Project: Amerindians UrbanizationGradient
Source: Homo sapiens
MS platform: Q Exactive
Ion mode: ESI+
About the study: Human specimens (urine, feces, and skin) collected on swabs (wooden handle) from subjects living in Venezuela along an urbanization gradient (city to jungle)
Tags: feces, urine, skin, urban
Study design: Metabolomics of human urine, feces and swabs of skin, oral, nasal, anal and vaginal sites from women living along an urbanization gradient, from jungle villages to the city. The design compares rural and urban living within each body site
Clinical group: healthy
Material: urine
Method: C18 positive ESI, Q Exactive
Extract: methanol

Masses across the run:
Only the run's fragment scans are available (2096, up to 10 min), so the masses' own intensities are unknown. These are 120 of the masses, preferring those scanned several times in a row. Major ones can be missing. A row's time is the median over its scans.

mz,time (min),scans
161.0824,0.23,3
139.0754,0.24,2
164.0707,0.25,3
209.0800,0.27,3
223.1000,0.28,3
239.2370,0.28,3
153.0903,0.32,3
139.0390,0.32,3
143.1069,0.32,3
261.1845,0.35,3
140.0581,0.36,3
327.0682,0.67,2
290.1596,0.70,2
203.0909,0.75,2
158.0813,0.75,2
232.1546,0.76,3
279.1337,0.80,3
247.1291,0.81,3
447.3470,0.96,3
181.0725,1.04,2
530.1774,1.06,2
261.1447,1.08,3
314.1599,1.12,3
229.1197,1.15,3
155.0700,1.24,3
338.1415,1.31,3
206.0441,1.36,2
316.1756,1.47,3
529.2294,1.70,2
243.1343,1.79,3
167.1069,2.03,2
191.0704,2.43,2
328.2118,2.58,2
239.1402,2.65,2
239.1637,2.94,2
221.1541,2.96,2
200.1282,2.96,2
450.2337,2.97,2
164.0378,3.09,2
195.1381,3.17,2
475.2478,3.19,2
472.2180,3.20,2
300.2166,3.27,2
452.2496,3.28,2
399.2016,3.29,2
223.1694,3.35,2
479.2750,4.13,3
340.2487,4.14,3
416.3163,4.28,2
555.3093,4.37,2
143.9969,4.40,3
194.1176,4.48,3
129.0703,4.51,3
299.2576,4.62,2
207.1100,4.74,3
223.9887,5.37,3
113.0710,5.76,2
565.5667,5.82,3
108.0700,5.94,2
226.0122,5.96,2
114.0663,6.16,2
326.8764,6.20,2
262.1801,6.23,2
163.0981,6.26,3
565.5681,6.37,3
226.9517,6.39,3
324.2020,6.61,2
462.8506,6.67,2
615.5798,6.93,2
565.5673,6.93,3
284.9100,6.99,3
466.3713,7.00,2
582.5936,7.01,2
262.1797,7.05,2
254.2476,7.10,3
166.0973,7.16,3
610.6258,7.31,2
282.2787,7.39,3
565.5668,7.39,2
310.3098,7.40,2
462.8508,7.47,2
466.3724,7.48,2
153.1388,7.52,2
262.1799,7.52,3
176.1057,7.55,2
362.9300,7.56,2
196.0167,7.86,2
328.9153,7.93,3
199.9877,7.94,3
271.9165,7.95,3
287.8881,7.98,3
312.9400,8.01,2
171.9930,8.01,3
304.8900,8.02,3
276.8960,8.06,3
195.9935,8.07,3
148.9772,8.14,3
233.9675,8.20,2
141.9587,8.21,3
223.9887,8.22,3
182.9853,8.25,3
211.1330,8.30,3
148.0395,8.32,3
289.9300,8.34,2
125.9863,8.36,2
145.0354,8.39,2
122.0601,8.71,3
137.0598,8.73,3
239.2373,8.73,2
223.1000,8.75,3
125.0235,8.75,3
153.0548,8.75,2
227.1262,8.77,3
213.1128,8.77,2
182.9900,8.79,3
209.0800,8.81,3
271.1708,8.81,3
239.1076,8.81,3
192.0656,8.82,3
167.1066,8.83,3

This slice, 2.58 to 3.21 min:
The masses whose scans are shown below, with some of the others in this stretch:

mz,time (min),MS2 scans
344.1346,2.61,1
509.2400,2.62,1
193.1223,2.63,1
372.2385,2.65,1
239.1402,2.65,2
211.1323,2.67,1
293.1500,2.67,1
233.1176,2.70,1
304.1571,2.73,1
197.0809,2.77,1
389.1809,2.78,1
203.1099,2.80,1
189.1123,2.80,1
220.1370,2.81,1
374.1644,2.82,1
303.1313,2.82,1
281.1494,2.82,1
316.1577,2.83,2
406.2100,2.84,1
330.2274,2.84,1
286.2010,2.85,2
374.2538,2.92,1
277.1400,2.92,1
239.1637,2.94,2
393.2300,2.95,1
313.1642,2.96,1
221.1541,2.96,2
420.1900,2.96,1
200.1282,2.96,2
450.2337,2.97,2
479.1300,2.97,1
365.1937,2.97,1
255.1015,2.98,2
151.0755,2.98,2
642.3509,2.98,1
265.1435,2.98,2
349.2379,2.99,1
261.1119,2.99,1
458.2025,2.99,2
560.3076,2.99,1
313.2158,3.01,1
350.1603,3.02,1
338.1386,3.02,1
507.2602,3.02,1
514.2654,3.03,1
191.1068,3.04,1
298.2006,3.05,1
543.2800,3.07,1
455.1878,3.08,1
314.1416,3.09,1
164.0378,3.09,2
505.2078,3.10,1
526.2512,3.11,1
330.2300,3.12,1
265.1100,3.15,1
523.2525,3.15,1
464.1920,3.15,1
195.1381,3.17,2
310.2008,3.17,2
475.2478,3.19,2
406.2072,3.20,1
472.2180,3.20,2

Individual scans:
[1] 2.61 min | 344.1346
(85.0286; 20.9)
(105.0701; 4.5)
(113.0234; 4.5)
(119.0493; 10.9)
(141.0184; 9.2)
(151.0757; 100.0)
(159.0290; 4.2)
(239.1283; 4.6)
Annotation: C15H22NO8+; most likely C15H18O8 as [M+NH4]+. No structure assigned. Estimated probability 0.96. Likely class: Organooxygen compounds.
Fragment ions:
239.1283: C13H19O4+
159.0290: C6H7O5+
151.0757: C9H11O2+
141.0184: C6H5O4+
119.0493: C8H7O+
113.0234: C5H5O3+
105.0701: C8H9+
85.0286: C4H5O2+
Ranked candidates for C15H18O8 [M+NH4]+:
4-vinylguaiacol glucuronide, C=Cc1ccc(OC2OC(C(=O)O)C(O)C(O)C2O)c(OC)c1, p=32%
not listed, p=68%

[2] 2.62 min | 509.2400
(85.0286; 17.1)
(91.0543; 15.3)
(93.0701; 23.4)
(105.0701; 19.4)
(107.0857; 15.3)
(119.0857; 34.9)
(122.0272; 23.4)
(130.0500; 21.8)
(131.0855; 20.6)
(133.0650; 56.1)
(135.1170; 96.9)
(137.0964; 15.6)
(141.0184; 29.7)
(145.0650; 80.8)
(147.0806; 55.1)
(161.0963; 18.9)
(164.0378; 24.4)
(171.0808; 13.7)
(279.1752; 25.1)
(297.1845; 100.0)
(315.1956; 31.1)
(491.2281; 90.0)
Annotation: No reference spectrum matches. Ranked ion formulas (unconfirmed): C27H33N4O6+ 0.35. Neutral losses: H2O to 491.2281. Low-mass fragments fit 137.0964 C9H13O+, 135.1170 C10H15+, 131.0855 C10H11+, 130.0500 C5H8NO3+, 119.0857 C9H11+, 107.0857 C8H11+, 105.0701 C8H9+, 93.0701 C7H9+, 91.0543 C7H7+, 85.0286 C4H5O2+. Often a marker: 91.0543 (benzyl or tropylium); isomers are possible.

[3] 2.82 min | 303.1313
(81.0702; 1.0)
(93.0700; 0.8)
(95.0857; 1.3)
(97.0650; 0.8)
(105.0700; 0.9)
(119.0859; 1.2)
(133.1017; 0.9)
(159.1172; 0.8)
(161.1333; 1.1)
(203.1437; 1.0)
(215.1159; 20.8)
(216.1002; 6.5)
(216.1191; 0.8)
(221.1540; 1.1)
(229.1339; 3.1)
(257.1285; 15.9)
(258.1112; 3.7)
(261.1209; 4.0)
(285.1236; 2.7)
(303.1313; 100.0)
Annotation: Ion formula C14H20N2NaO4+; adduct and structure open. Estimated probability 0.96. Likely class: Carboxylic acids and derivatives. Another ion of the same compound would help confirm this.
Fragment ions:
303.1313: C14H20N2NaO4+ (precursor)
261.1209: C12H18N2NaO3+
258.1112: C13H17NNaO3+
229.1339: C14H17N2O+
216.1002: C11H15NNaO2+
215.1159: C11H16N2NaO+
161.1333: C12H17+
159.1172: C12H15+
133.1017: C10H13+
119.0859: C9H11+
105.0700: C8H9+
97.0650: C6H9O+
95.0857: C7H11+
93.0700: C7H9+
81.0702: C6H9+

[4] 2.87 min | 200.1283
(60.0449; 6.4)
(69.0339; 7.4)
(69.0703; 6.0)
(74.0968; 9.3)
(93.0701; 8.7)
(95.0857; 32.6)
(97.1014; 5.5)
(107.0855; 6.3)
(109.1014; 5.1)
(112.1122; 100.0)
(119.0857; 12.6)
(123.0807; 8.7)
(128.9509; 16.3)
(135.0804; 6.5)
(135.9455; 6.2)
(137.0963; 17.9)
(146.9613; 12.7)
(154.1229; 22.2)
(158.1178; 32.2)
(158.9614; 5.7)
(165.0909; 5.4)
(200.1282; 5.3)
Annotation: Ion formula C10H18NO3+; adduct and structure open. Estimated probability 0.98. Likely class: Carboxylic acids and derivatives.
Fragment ions:
200.1282: C10H18NO3+ (precursor)
165.0909: C10H13O2+
158.1178: C8H16NO2+
154.1229: C9H16NO+
137.0963: C9H13O+
135.0804: C9H11O+
123.0807: C8H11O+
119.0857: C9H11+
112.1122: C7H14N+
109.1014: C8H13+
107.0855: C8H11+
97.1014: C7H13+
95.0857: C7H11+
93.0701: C7H9+
74.0968: C4H12N+
69.0703: C5H9+
69.0339: C4H5O+
60.0449: C2H6NO+

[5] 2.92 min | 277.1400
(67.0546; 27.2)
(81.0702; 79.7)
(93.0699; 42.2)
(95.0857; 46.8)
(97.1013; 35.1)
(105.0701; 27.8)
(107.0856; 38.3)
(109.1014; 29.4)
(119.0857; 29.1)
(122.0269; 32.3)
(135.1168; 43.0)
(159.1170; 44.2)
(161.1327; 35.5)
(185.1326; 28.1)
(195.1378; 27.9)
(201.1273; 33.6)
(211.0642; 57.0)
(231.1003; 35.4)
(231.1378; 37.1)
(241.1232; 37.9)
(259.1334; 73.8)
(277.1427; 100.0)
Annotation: Ion formula C14H22NaO4+; adduct and structure open. Another ion of the same compound would help confirm this. Estimated probability 0.92.
Fragment ions:
277.1427: C14H22NaO4+ (precursor)
231.1003: C12H16NaO3+
201.1273: C14H17O+
195.1378: C12H19O2+
185.1326: C14H17+
161.1327: C12H17+
159.1170: C12H15+
135.1168: C10H15+
119.0857: C9H11+
109.1014: C8H13+
107.0856: C8H11+
105.0701: C8H9+
97.1013: C7H13+
95.0857: C7H11+
93.0699: C7H9+
81.0702: C6H9+
67.0546: C5H7+

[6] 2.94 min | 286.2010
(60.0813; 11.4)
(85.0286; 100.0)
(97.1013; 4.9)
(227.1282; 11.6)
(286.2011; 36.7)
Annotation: Ion formula C15H28NO4+; adduct and structure open. Estimated probability 1.00. Likely class: Fatty Acyls.
Fragment ions:
286.2011: C15H28NO4+ (precursor)
227.1282: C12H19O4+
97.1013: C7H13+
85.0286: C4H5O2+
60.0813: C3H10N+

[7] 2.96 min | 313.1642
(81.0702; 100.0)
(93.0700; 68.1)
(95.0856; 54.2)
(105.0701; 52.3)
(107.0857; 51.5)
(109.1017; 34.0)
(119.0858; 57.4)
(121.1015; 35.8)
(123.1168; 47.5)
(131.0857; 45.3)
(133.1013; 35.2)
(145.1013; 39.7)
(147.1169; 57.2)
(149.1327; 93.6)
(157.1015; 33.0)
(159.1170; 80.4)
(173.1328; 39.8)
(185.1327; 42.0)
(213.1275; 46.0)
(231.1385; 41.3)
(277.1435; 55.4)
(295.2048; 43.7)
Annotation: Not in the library, but it fragments like Verrucarol (CC1=CC2OC3CC(O)C(C)(C2(CO)CC1)C31CO1) offset by +46.0055 = +CH2O2. 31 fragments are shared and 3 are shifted. That gives C16H24O6 ([M+H]+). The formula is firmer than the structure.
Fragment ions:
277.1435: C16H21O4+
231.1385: C15H19O2+
213.1275: C15H17O+
185.1327: C14H17+
159.1170: C12H15+
157.1015: C12H13+
149.1327: C11H17+
147.1169: C11H15+
145.1013: C11H13+
133.1013: C10H13+
131.0857: C10H11+
121.1015: C9H13+
119.0858: C9H11+
109.1017: C8H13+
107.0857: C8H11+
105.0701: C8H9+
95.0856: C7H11+
93.0700: C7H9+
81.0702: C6H9+

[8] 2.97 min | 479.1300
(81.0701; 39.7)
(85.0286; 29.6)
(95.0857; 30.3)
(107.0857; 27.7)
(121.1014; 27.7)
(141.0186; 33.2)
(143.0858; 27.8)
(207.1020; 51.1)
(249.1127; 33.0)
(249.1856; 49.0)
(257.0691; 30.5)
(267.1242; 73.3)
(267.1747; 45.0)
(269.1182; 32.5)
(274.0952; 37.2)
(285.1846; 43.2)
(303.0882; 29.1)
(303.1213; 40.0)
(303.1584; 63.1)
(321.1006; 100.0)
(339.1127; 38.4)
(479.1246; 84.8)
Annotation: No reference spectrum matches. Ranked ion formulas (unconfirmed): C22H27N2O6S2+ 0.11. Low-mass fragments fit 143.0858 C11H11+, 121.1014 C9H13+, 107.0857 C8H11+, 95.0857 C7H11+, 85.0286 C4H5O2+, 81.0701 C6H9+.

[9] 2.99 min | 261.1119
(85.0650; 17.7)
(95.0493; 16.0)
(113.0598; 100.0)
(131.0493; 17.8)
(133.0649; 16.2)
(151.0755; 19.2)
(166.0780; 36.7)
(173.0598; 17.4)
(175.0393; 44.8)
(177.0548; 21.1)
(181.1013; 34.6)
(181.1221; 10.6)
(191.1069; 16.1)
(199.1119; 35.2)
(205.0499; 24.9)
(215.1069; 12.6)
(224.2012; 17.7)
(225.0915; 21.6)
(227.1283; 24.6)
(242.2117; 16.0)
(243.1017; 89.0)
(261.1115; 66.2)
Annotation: Ion formula C15H17O4+; adduct and structure open. Estimated probability 1.00.
Fragment ions:
261.1115: C15H17O4+ (precursor)
243.1017: C15H15O3+
225.0915: C15H13O2+
215.1069: C14H15O2+
205.0499: C11H9O4+
199.1119: C14H15O+
191.1069: C12H15O2+
181.1013: C14H13+
177.0548: C10H9O3+
175.0393: C10H7O3+
173.0598: C11H9O2+
166.0780: C13H10+•
151.0755: C9H11O2+
133.0649: C9H9O+
131.0493: C9H7O+
113.0598: C6H9O2+
95.0493: C6H7O+
85.0650: C5H9O+

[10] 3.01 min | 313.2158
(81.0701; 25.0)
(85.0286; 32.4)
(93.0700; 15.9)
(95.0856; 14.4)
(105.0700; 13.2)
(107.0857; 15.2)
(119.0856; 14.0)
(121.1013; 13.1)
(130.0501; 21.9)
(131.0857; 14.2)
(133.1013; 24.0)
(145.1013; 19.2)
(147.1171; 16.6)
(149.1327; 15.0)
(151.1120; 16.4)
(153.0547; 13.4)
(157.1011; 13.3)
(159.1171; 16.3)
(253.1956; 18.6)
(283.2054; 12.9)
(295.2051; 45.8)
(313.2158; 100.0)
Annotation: Ion formula C21H29O2+; adduct and structure open. Estimated probability 1.00.
Fragment ions:
313.2158: C21H29O2+ (precursor)
295.2051: C21H27O+
283.2054: C20H27O+
253.1956: C19H25+
159.1171: C12H15+
157.1011: C12H13+
151.1120: C10H15O+
149.1327: C11H17+
147.1171: C11H15+
145.1013: C11H13+
133.1013: C10H13+
131.0857: C10H11+
121.1013: C9H13+
119.0856: C9H11+
107.0857: C8H11+
105.0700: C8H9+
95.0856: C7H11+
93.0700: C7H9+
85.0286: C4H5O2+
81.0701: C6H9+

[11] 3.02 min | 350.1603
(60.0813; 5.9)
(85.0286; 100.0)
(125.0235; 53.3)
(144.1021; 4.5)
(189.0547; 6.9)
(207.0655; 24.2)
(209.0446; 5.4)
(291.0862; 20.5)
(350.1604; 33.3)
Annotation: Ion formula C18H24NO6+; adduct and structure open. Estimated probability 0.99.
Fragment ions:
350.1604: C18H24NO6+ (precursor)
291.0862: C15H15O6+
209.0446: C10H9O5+
207.0655: C11H11O4+
189.0547: C11H9O3+
144.1021: C7H14NO2+
125.0235: C6H5O3+
85.0286: C4H5O2+
60.0813: C3H10N+

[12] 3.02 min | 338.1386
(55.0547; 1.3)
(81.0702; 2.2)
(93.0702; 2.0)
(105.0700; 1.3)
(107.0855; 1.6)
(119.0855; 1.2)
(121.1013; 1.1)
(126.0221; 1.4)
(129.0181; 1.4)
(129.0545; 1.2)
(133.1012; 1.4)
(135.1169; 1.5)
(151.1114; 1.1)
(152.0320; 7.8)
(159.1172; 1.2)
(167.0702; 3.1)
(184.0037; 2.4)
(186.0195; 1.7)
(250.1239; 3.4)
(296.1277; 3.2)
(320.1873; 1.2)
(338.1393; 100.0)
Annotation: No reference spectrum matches. Ranked ion formulas (unconfirmed): C12H24N3O6S+ 0.09. Neutral losses: C2H2O to 296.1277. Low-mass fragments fit 159.1172 C12H15+, 135.1169 C10H15+, 133.1012 C10H13+, 121.1013 C9H13+, 119.0855 C9H11+, 107.0855 C8H11+, 105.0700 C8H9+, 93.0702 C7H9+, 81.0702 C6H9+, 55.0547 C4H7+.

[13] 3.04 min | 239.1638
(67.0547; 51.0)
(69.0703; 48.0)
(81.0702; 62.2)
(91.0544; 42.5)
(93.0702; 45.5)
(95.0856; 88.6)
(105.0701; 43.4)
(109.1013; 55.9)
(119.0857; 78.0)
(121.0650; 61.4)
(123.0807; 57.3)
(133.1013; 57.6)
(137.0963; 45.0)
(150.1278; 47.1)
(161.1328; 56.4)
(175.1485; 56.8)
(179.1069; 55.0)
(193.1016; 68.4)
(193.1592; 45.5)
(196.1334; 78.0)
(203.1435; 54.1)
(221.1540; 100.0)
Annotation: Ion formula C14H23O3+; adduct and structure open. Estimated probability 1.00.
Fragment ions:
221.1540: C14H21O2+
203.1435: C14H19O+
193.1592: C13H21O+
179.1069: C11H15O2+
175.1485: C13H19+
161.1328: C12H17+
137.0963: C9H13O+
133.1013: C10H13+
123.0807: C8H11O+
121.0650: C8H9O+
119.0857: C9H11+
109.1013: C8H13+
105.0701: C8H9+
95.0856: C7H11+
93.0702: C7H9+
91.0544: C7H7+
81.0702: C6H9+
69.0703: C5H9+
67.0547: C5H7+

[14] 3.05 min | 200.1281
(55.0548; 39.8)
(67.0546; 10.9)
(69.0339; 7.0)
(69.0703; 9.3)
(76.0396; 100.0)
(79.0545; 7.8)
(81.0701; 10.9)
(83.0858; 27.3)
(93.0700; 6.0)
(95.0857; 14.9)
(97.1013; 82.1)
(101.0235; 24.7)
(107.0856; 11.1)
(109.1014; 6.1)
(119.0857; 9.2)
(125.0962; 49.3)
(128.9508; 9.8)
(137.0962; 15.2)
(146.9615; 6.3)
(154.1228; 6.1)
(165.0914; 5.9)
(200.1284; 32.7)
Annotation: Level 3: related to the [M+H-H2O]+ ion of 3-hydroxylauroyl glycine, CCCCCCCCCC(O)CC(=O)NCC(=O)O, with -C4H8 (-56.0626 Da). (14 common, 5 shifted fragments) Ion formula C10H18NO3+. Treat the relationship as a lead only.
Fragment ions:
200.1284: C10H18NO3+ (precursor)
154.1228: C9H16NO+
125.0962: C8H13O+
109.1014: C8H13+
107.0856: C8H11+
97.1013: C7H13+
95.0857: C7H11+
93.0700: C7H9+
83.0858: C6H11+
81.0701: C6H9+
79.0545: C6H7+
76.0396: C2H6NO2+
69.0703: C5H9+
69.0339: C4H5O+
67.0546: C5H7+
55.0548: C4H7+

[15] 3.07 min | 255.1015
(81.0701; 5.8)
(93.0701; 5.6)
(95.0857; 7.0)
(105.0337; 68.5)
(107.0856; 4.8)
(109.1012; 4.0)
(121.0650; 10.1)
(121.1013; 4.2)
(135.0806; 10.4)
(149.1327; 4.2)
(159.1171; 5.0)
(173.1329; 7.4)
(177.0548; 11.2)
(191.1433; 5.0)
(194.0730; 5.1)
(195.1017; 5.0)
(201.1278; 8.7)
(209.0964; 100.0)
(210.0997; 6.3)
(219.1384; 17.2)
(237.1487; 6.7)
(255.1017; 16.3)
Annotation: Formula C16H14O3, ion [M+H]+. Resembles Ketoprofen (CC(C(=O)O)c1cccc(C(=O)c2ccccc2)c1) but not peak for peak; possibly an isomer. (Benzene and substituted derivatives).
Fragment ions:
255.1017: C16H15O3+ (precursor)
209.0964: C15H13O+
177.0548: C10H9O3+
121.0650: C8H9O+
105.0337: C7H5O+
93.0701: C7H9+

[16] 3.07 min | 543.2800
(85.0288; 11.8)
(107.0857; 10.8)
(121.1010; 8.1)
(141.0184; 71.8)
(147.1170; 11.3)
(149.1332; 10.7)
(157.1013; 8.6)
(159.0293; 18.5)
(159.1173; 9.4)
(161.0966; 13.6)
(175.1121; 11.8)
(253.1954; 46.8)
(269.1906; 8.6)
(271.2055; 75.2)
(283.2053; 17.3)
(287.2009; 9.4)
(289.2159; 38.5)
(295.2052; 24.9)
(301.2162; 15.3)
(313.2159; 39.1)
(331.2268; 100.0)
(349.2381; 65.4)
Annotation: C27H43O11+; most likely C27H42O11 as [M+H]+. No structure assigned. Estimated probability 0.92. Likely class: Steroids and steroid derivatives.
Fragment ions:
349.2381: C21H33O4+
331.2268: C21H31O3+
313.2159: C21H29O2+
301.2162: C20H29O2+
295.2052: C21H27O+
289.2159: C19H29O2+
287.2009: C19H27O2+
283.2053: C20H27O+
271.2055: C19H27O+
269.1906: C19H25O+
253.1954: C19H25+
175.1121: C12H15O+
161.0966: C11H13O+
159.1173: C12H15+
159.0293: C6H7O5+
157.1013: C12H13+
149.1332: C11H17+
147.1170: C11H15+
141.0184: C6H5O4+
121.1010: C9H13+
107.0857: C8H11+
85.0288: C4H5O2+
Ranked candidates for C27H42O11 [M+H]+:
CC12CCC(OC3OC(C(=O)O)C(O)C(O)C3O)CC1CCC1C2C(=O)CC2(C)C1CCC2(O)C(O)CO, p=16%
Cortolone-3-glucuronide, CC12CC(OC3OC(C(=O)O)C(O)C(O)C3O)CCC1CCC1C2C(=O)CC2(C)C1CCC2(O)C(O)CO, p=7%
CC12CCC(O)CC1CCC1C2C(O)CC2(C)C1CCC2(O)C(=O)COC1OC(C(=O)O)C(O)C(O)C1O, p=4%
not listed, p=73%

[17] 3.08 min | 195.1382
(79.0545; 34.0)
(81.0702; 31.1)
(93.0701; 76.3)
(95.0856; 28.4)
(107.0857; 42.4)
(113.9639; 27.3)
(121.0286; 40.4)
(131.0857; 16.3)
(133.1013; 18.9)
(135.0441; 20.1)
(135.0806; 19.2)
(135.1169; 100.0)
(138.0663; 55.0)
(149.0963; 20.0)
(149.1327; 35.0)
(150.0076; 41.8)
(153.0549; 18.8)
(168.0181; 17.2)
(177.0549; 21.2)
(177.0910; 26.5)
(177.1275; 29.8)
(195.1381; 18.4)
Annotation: Ion formula C12H19O2+; adduct and structure open. Estimated probability 1.00.
Fragment ions:
195.1381: C12H19O2+ (precursor)
177.1275: C12H17O+
149.1327: C11H17+
149.0963: C10H13O+
135.1169: C10H15+
135.0806: C9H11O+
133.1013: C10H13+
131.0857: C10H11+
107.0857: C8H11+
95.0856: C7H11+
93.0701: C7H9+
81.0702: C6H9+
79.0545: C6H7+

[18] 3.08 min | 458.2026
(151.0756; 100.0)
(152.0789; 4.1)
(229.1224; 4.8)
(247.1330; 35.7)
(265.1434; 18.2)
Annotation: C21H32NO10+; most likely C21H28O10 as [M+NH4]+. No structure assigned. Estimated probability 0.99. Likely class: Organooxygen compounds.
Fragment ions:
265.1434: C15H21O4+
247.1330: C15H19O3+
229.1224: C15H17O2+
151.0756: C9H11O2+
Ranked candidates for C21H28O10 [M+NH4]+:
gamma-CEHC glucuronide, Cc1c(OC2OC(C(=O)O)C(O)C(O)C2O)cc2c(c1C)OC(C)(CCC(=O)O)CC2, p=45%
not listed, p=55%

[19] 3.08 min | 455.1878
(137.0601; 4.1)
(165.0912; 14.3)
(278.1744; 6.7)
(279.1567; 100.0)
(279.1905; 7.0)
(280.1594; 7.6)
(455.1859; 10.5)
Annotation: C20H32NaO10+; most likely C20H32O10 as [M+Na]+. No structure assigned. Estimated probability 0.74.
Fragment ions:
455.1859: C20H32NaO10+ (precursor)
279.1567: C14H24NaO4+
165.0912: C10H13O2+
137.0601: C8H9O2+

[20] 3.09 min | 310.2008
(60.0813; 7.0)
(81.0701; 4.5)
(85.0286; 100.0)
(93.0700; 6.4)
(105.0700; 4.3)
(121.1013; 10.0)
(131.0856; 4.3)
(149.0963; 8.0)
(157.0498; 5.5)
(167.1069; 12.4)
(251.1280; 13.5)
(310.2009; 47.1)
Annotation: Lipid: CAR 10:3 (C17H27NO4, [M+H]+).
Fragment ions:
310.2009: C17H28NO4+ (precursor)
251.1280: C14H19O4+
167.1069: C10H15O2+
157.0498: C7H9O4+
149.0963: C10H13O+
131.0856: C10H11+
121.1013: C9H13+
105.0700: C8H9+
93.0700: C7H9+
85.0286: C4H5O2+
81.0701: C6H9+
60.0813: C3H10N+

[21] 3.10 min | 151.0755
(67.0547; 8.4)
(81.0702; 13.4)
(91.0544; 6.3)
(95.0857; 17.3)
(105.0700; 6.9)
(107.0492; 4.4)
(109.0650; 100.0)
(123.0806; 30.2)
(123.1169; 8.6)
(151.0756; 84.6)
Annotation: Ion formula C9H11O2+; adduct and structure open. May be an in-source fragment. Estimated probability 1.00.
Fragment ions:
151.0756: C9H11O2+ (precursor)
123.0806: C8H11O+
109.0650: C7H9O+
107.0492: C7H7O+
105.0700: C8H9+
95.0857: C7H11+
91.0544: C7H7+
81.0702: C6H9+
67.0547: C5H7+

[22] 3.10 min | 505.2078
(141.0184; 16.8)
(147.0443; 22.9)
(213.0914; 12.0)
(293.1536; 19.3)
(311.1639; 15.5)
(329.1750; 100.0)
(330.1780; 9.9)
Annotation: C26H33O10+; most likely C26H32O10 as [M+H]+. No structure assigned. Estimated probability 0.93.
Fragment ions:
329.1750: C20H25O4+
311.1639: C20H23O3+
293.1536: C20H21O2+
213.0914: C14H13O2+
147.0443: C9H7O2+
141.0184: C6H5O4+

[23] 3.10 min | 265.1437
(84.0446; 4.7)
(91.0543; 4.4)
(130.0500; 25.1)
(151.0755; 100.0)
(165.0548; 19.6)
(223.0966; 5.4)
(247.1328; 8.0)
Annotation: Tentative: Gamma-CEHC (C15H20O4, [M+H]+), Cc1c(O)cc2c(c1C)OC(C)(CCC(=O)O)CC2, or a close isomer. Class: Benzopyrans.
Fragment ions:
247.1328: C15H19O3+
151.0755: C9H11O2+

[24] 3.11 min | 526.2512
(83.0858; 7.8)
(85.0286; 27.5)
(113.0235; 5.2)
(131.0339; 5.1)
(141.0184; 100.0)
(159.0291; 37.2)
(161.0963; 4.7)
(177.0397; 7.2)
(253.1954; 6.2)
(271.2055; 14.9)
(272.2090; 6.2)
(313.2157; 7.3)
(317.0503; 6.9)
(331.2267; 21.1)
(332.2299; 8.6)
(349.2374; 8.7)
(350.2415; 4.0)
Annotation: C22H40NO13+; most likely C22H36O13 as [M+NH4]+. No structure assigned. Estimated probability 0.92.
Fragment ions:
349.2374: C21H33O4+
331.2267: C21H31O3+
313.2157: C21H29O2+
271.2055: C19H27O+
253.1954: C19H25+
177.0397: C6H9O6+
161.0963: C11H13O+
159.0291: C6H7O5+
141.0184: C6H5O4+
131.0339: C5H7O4+
113.0235: C5H5O3+
85.0286: C4H5O2+
83.0858: C6H11+

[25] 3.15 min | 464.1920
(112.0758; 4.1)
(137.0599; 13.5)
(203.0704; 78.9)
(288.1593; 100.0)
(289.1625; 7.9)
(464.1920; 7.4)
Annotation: C23H30NO9+; most likely C23H29NO9 as [M+H]+. No structure assigned. Estimated probability 0.99. Likely class: Organooxygen compounds.
Fragment ions:
464.1920: C23H30NO9+ (precursor)
288.1593: C17H22NO3+
203.0704: C12H11O3+
137.0599: C8H9O2+
112.0758: C6H10NO+
Ranked candidates for C23H29NO9 [M+H]+:
COc1cc(C=CC=CC(=O)N2CCCCC2)ccc1OC1OC(C(=O)O)C(O)C(O)C1O (in silico), p=21%
COc1ccc(C=CC=CC(=O)N2CCCCC2)cc1OC1OC(C(=O)O)C(O)C(O)C1O (in silico), p=3%
not listed, p=76%

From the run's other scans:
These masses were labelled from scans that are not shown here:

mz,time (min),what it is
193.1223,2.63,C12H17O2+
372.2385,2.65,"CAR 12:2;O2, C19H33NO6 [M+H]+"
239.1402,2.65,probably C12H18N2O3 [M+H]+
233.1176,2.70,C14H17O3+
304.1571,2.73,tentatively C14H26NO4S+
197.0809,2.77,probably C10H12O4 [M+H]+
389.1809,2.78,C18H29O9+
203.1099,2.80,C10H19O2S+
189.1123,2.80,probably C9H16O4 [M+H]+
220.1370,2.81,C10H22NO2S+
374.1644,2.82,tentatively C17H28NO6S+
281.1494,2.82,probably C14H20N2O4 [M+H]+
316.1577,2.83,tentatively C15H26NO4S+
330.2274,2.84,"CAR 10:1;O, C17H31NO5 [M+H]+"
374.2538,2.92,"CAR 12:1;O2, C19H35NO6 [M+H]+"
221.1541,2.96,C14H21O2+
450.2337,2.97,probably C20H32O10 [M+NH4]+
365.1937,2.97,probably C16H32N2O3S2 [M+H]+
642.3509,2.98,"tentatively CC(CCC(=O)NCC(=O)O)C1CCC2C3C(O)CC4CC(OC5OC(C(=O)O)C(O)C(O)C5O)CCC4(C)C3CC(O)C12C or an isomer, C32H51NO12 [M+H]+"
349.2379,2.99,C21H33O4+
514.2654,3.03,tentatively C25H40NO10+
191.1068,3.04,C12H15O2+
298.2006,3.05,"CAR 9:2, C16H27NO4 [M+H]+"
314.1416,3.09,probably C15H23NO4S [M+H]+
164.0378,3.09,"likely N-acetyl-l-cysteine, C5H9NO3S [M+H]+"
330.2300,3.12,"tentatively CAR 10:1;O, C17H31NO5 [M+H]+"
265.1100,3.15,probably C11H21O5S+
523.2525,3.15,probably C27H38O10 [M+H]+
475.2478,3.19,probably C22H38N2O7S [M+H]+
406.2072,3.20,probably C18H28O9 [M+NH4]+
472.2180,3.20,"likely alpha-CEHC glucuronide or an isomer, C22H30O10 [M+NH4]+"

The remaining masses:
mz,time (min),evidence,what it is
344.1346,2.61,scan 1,probably C15H18O8 [M+NH4]+
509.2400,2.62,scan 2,unassigned
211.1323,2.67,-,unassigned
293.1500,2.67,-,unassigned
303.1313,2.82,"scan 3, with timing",probably [M+Na]+ of the molecule that gives 281.1494 (C14H20N2O4)
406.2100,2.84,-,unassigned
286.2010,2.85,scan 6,C15H28NO4+
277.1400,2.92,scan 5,probably C14H22NaO4+
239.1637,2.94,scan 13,C14H23O3+
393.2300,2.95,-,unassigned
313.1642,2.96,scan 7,probably C16H24O6 [M+H]+
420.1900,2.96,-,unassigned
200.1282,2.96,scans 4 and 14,C10H18NO3+
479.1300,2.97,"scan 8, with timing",probably [M+K]+ of the molecule that gives 458.2025 (C21H28O10)
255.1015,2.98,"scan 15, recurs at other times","tentatively Ketoprofen or an isomer, C16H14O3 [M+H]+ (perhaps background, or a peak's tail)"
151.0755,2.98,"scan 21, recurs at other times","C9H11O2+ (perhaps background, or a peak's tail)"
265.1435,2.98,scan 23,"tentatively Gamma-CEHC or an isomer, C15H20O4 [M+H]+"
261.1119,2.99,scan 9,C15H17O4+
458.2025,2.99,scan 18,probably C21H28O10 [M+NH4]+
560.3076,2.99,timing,probably [M+NH4]+ of the molecule that gives 543.2800 (C27H42O11)
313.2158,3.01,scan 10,C21H29O2+
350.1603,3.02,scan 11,C18H24NO6+
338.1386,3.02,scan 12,unassigned
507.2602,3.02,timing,probably [M+H-2H2O]+ of the molecule that gives 543.2800 (C27H42O11)
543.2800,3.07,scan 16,probably C27H42O11 [M+H]+
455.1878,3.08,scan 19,probably C20H32O10 [M+Na]+
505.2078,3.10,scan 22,probably C26H32O10 [M+H]+
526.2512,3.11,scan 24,probably C22H36O13 [M+NH4]+
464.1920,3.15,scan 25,probably C23H29NO9 [M+H]+
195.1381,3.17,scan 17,C12H19O2+
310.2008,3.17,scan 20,"CAR 10:3, C17H27NO4 [M+H]+"

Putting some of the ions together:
- At 2.82 min, 2 masses probably come from one molecule, C14H20N2O4: 281.1494 [M+H]+ and 303.1313 [M+Na]+.
- At 2.99 min, 2 masses probably come from one molecule, C21H28O10: 458.2025 [M+NH4]+ and 479.1300 [M+K]+.
- At 3.07 min, 3 masses probably come from one molecule, C27H42O11: 543.2800 [M+H]+, 560.3076 [M+NH4]+ and 507.2602 [M+H-2H2O]+.